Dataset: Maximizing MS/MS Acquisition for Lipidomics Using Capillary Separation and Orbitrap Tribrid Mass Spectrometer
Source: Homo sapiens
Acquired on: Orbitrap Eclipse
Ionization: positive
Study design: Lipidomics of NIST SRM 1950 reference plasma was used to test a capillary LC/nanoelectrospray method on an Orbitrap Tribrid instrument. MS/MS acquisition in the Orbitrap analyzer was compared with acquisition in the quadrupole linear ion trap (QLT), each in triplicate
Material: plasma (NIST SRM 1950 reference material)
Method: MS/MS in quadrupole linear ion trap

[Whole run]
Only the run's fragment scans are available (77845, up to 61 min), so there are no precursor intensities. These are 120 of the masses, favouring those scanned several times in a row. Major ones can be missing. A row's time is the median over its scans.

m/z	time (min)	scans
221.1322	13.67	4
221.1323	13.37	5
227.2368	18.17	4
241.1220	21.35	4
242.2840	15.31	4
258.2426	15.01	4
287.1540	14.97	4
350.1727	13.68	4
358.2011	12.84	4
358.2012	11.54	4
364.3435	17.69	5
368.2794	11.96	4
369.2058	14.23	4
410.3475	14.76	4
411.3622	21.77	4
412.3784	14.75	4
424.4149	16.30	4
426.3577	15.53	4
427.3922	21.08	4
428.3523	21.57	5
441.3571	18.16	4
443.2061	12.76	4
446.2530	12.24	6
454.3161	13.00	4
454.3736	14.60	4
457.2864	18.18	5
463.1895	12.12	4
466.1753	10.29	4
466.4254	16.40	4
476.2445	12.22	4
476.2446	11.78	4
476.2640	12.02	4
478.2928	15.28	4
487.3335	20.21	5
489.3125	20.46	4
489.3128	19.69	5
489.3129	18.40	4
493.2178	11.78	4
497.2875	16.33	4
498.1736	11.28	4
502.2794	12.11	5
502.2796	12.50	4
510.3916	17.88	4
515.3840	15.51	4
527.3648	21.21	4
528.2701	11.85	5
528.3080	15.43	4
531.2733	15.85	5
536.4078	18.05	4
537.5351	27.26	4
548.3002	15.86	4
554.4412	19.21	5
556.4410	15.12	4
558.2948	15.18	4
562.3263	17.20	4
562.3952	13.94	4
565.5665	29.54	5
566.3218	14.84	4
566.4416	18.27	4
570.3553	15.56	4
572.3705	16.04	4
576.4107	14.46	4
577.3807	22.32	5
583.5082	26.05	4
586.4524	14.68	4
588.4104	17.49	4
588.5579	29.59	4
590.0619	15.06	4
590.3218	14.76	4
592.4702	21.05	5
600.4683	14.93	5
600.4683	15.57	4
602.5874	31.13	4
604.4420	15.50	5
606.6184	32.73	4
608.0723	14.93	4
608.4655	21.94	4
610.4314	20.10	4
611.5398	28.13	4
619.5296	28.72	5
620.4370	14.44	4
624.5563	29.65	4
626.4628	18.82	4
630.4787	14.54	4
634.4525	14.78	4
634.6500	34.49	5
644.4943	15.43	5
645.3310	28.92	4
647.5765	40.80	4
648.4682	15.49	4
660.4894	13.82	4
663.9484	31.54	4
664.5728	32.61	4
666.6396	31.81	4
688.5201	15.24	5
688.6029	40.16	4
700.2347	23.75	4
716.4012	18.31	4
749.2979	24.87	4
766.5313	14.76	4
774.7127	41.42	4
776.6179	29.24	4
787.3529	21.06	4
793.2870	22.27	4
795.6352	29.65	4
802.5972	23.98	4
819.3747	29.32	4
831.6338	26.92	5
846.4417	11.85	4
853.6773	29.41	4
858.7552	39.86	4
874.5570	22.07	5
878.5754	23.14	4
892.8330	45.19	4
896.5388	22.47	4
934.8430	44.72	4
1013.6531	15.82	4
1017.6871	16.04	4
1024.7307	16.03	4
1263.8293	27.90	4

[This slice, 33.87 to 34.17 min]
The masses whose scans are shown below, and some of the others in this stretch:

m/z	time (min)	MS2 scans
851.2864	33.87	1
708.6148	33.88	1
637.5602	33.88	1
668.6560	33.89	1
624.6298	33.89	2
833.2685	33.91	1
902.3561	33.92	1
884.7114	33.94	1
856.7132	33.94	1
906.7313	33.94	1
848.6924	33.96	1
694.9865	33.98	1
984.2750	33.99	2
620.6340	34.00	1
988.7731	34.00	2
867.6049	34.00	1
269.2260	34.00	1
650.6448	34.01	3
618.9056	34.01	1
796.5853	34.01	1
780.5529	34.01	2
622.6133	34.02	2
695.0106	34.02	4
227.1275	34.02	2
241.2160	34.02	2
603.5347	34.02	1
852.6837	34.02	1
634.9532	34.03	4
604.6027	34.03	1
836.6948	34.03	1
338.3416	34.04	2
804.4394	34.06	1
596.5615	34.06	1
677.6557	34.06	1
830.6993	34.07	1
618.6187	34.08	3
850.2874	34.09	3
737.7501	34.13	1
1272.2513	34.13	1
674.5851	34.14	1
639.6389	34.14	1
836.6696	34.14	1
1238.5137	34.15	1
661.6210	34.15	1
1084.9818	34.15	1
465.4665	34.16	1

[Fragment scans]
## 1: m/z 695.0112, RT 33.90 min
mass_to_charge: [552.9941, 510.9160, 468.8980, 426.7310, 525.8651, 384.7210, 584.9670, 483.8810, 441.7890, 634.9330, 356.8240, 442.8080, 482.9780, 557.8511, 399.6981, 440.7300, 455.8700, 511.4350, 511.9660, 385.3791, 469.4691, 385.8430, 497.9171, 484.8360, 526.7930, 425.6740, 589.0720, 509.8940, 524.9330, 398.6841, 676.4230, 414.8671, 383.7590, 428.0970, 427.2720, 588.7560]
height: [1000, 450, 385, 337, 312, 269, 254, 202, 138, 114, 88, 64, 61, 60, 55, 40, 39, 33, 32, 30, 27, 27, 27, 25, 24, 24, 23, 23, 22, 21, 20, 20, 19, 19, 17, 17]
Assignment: Likely inorganic or metal-containing ion. (p = 0.65)

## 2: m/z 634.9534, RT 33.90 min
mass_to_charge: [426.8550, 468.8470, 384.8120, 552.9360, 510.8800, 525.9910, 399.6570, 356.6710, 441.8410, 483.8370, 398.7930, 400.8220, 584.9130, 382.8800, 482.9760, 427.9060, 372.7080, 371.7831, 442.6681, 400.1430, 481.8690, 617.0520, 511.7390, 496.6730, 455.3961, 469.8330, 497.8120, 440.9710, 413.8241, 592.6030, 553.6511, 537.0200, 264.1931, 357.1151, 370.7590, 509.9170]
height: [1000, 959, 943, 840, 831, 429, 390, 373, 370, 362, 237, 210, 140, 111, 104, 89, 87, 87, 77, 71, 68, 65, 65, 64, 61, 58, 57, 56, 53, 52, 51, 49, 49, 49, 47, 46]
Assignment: Likely inorganic or metal-containing ion. (p = 0.65)

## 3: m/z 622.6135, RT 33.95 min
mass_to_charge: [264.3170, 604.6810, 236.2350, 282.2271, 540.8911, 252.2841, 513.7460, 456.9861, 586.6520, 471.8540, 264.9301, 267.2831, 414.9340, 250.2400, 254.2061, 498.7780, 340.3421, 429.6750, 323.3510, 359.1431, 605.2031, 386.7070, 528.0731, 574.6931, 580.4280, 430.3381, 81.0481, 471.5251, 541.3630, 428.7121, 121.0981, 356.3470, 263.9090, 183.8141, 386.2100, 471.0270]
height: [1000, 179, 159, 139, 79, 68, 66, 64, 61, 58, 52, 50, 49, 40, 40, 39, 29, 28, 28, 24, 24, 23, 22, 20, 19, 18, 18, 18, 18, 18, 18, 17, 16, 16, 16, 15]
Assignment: Ion formula probably C40H80NO3+. A better scan would help confirm this. Much of the strong signal is not assigned to this ion.

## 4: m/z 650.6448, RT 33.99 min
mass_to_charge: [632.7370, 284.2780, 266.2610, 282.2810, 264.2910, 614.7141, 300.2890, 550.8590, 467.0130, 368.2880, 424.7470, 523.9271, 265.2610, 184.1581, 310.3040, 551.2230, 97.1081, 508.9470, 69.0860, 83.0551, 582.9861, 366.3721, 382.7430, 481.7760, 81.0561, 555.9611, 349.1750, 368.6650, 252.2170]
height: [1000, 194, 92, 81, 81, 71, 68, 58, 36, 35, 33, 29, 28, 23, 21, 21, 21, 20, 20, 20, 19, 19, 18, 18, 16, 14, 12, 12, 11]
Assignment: Ion formula probably C42H84NO3+. Much of the strong signal is not assigned to this ion.

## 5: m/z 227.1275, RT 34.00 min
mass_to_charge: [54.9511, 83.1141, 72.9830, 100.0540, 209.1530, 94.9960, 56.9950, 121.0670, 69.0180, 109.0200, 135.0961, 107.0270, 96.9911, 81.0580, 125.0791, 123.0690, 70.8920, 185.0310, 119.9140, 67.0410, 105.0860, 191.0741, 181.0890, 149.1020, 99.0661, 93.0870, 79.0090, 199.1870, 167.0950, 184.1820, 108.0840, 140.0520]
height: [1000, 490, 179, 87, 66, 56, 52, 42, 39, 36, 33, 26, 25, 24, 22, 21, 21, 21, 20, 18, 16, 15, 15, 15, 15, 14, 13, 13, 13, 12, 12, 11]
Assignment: Ion formula probably C12H19O4+. A better scan would help confirm this. Much of the strong signal is not assigned to this ion.

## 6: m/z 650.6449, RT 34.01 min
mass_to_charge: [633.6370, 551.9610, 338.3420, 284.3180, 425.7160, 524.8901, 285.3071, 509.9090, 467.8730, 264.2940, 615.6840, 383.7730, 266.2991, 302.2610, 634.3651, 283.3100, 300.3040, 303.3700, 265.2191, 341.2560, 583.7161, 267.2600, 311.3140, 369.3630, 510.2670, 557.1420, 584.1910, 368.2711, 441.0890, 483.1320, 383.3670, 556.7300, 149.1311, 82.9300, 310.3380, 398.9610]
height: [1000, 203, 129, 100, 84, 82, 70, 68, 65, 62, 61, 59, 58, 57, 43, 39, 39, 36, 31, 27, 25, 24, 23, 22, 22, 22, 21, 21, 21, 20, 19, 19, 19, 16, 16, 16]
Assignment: Ion formula probably C42H84NO3+.

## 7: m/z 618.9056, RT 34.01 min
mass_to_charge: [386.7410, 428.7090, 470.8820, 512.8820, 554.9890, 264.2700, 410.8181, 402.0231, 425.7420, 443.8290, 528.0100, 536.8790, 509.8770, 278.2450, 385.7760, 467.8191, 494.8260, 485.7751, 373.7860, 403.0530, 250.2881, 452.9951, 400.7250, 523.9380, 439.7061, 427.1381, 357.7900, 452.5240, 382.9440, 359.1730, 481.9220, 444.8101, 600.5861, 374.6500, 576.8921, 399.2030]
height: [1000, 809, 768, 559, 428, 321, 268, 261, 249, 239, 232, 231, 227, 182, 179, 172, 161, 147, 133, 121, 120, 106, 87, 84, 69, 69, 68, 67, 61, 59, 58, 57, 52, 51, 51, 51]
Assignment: Likely inorganic or metal-containing ion. (p = 0.65)

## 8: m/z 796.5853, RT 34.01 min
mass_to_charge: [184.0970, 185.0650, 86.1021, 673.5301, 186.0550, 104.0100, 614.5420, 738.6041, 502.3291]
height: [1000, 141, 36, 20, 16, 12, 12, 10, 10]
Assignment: A weak lead: PE 40:4, C45H82NO8P, [M+H]+. (p = 0.61).
Peaks:
184.0970 C9H14NO3+

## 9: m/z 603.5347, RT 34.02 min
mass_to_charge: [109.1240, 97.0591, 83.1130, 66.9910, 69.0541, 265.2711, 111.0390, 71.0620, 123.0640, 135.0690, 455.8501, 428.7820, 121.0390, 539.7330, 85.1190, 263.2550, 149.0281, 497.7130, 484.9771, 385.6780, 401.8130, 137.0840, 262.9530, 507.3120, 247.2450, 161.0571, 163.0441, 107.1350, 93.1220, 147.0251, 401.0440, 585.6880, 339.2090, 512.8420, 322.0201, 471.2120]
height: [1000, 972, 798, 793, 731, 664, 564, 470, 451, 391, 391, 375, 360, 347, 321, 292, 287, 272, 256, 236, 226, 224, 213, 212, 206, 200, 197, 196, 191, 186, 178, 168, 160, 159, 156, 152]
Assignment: Ion formula probably C39H71O4+. A better scan would help confirm this.

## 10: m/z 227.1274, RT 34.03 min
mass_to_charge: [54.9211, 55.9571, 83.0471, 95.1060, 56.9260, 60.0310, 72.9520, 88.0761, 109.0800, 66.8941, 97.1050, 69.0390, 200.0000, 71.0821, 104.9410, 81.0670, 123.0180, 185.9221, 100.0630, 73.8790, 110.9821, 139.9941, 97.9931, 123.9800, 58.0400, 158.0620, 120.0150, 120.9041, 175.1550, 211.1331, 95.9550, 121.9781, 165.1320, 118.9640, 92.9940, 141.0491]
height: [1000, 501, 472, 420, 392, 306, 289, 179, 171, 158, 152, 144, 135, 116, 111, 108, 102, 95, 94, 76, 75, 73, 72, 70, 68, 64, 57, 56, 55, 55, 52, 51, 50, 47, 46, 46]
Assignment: Ion formula probably C12H19O4+. A better scan would help confirm this. Much of the strong signal is not assigned to this ion.

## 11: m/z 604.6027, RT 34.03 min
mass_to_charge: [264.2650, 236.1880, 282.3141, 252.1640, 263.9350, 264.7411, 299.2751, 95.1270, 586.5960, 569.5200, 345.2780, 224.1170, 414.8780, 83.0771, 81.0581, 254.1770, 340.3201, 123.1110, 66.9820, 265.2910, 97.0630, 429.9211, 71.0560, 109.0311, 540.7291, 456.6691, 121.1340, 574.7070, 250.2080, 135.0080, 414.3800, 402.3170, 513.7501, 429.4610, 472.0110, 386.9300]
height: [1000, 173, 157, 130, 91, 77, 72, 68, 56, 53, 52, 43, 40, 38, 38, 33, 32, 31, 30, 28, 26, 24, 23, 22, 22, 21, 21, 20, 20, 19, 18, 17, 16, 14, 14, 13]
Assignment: Ion formula probably C40H78NO2+. Much of the strong signal is not assigned to this ion.

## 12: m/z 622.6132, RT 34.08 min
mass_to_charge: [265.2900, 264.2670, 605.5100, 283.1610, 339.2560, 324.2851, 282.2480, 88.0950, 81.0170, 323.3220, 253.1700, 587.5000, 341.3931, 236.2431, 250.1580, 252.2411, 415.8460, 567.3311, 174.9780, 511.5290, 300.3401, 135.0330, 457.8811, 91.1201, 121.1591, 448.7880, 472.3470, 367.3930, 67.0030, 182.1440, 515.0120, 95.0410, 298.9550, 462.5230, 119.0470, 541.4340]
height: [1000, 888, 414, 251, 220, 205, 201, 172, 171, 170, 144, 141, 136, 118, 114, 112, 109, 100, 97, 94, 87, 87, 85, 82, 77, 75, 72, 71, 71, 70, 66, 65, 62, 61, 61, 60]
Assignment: Ion formula probably C40H80NO3+. Much of the strong signal is not assigned to this ion.

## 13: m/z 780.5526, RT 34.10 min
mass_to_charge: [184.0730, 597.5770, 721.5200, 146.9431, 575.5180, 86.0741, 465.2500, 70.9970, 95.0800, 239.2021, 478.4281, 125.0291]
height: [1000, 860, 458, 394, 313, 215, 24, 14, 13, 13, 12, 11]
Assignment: phosphatidylcholine; PC 36:5; C44H78NO8P; [M+H]+. Sum composition; the individual chains are not resolved.
Peaks:
184.0730 C5H15NO4P+
575.5180 C41H67O+

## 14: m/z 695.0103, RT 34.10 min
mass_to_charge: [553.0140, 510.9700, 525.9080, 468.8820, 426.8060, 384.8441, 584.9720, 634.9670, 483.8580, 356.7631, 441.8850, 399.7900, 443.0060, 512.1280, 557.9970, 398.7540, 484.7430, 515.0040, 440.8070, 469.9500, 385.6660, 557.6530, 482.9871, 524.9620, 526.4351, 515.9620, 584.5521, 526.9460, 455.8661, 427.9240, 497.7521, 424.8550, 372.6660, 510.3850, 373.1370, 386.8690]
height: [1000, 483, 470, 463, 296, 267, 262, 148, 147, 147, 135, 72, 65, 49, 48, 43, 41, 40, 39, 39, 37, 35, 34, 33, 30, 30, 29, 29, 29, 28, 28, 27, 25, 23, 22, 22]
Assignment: Likely inorganic or metal-containing ion. (p = 0.65)

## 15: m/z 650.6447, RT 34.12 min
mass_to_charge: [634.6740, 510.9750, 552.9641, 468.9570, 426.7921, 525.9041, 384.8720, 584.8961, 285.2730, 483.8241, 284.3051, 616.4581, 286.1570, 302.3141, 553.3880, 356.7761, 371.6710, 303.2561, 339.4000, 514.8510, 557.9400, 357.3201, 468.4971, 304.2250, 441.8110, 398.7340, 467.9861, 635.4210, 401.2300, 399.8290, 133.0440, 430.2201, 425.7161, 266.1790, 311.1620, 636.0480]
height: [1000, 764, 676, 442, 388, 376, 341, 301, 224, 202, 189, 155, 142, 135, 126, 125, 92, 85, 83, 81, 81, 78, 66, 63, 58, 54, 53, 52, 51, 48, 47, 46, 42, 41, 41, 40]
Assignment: The ion is C42H84NO3+. A better scan would help confirm this. Much of the strong signal is not assigned to this ion.

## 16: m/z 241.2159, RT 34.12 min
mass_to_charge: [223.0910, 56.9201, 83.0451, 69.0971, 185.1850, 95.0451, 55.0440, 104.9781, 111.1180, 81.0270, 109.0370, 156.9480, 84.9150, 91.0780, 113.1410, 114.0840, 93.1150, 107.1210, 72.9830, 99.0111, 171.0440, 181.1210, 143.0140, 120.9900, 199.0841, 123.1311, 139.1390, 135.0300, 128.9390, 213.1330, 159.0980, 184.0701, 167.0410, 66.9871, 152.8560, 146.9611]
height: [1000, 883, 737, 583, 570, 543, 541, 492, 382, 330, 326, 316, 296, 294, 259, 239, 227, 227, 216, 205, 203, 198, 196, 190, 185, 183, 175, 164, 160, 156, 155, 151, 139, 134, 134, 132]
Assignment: No annotation.

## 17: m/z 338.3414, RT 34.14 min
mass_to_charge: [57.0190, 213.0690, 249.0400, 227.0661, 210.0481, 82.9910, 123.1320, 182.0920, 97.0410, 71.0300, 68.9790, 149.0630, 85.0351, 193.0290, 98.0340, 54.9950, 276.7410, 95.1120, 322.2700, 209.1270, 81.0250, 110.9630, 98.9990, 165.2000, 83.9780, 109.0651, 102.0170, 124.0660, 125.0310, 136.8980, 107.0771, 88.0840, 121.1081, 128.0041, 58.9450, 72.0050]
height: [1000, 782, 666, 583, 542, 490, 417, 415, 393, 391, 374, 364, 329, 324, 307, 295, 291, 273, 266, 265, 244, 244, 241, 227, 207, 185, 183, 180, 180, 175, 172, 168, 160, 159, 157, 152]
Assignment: No annotation.

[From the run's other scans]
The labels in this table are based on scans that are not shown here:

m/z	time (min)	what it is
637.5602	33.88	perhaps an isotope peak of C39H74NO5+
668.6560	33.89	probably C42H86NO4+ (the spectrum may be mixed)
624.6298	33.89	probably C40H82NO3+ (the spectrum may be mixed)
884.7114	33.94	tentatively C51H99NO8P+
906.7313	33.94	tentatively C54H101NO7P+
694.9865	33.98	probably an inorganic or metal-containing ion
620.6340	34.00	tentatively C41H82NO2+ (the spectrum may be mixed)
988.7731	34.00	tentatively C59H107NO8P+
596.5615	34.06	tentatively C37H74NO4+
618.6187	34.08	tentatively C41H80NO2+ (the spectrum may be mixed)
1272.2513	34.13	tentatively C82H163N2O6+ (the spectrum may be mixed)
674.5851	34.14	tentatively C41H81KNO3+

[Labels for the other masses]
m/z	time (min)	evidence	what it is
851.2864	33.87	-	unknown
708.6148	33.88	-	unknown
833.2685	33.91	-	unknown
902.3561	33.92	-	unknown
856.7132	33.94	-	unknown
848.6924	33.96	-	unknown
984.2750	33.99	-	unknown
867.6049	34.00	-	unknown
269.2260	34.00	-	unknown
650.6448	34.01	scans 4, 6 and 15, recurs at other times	tentatively C42H84NO3+ (the spectrum may be mixed) (perhaps background, or a peak's tail)
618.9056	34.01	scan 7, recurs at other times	probably an inorganic or metal-containing ion (perhaps background, or a peak's tail)
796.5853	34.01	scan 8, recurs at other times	tentatively PE 40:4, C45H82NO8P [M+H]+ (perhaps background, or a peak's tail)
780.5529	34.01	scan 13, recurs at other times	PC 36:5, C44H78NO8P [M+H]+ (perhaps background, or a peak's tail)
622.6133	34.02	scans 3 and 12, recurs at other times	tentatively C40H80NO3+ (the spectrum may be mixed) (perhaps background, or a peak's tail)
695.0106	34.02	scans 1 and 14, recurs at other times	probably an inorganic or metal-containing ion (perhaps background, or a peak's tail)
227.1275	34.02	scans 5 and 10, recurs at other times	tentatively C12H19O4+ (the spectrum may be mixed) (perhaps background, or a peak's tail)
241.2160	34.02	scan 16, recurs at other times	unknown (perhaps background, or a peak's tail)
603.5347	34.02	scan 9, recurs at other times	tentatively C39H71O4+ (perhaps background, or a peak's tail)
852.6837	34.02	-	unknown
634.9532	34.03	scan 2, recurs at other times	probably an inorganic or metal-containing ion (perhaps background, or a peak's tail)
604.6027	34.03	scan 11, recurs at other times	tentatively C40H78NO2+ (the spectrum may be mixed) (perhaps background, or a peak's tail)
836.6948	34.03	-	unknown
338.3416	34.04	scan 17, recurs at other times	unknown (perhaps background, or a peak's tail)
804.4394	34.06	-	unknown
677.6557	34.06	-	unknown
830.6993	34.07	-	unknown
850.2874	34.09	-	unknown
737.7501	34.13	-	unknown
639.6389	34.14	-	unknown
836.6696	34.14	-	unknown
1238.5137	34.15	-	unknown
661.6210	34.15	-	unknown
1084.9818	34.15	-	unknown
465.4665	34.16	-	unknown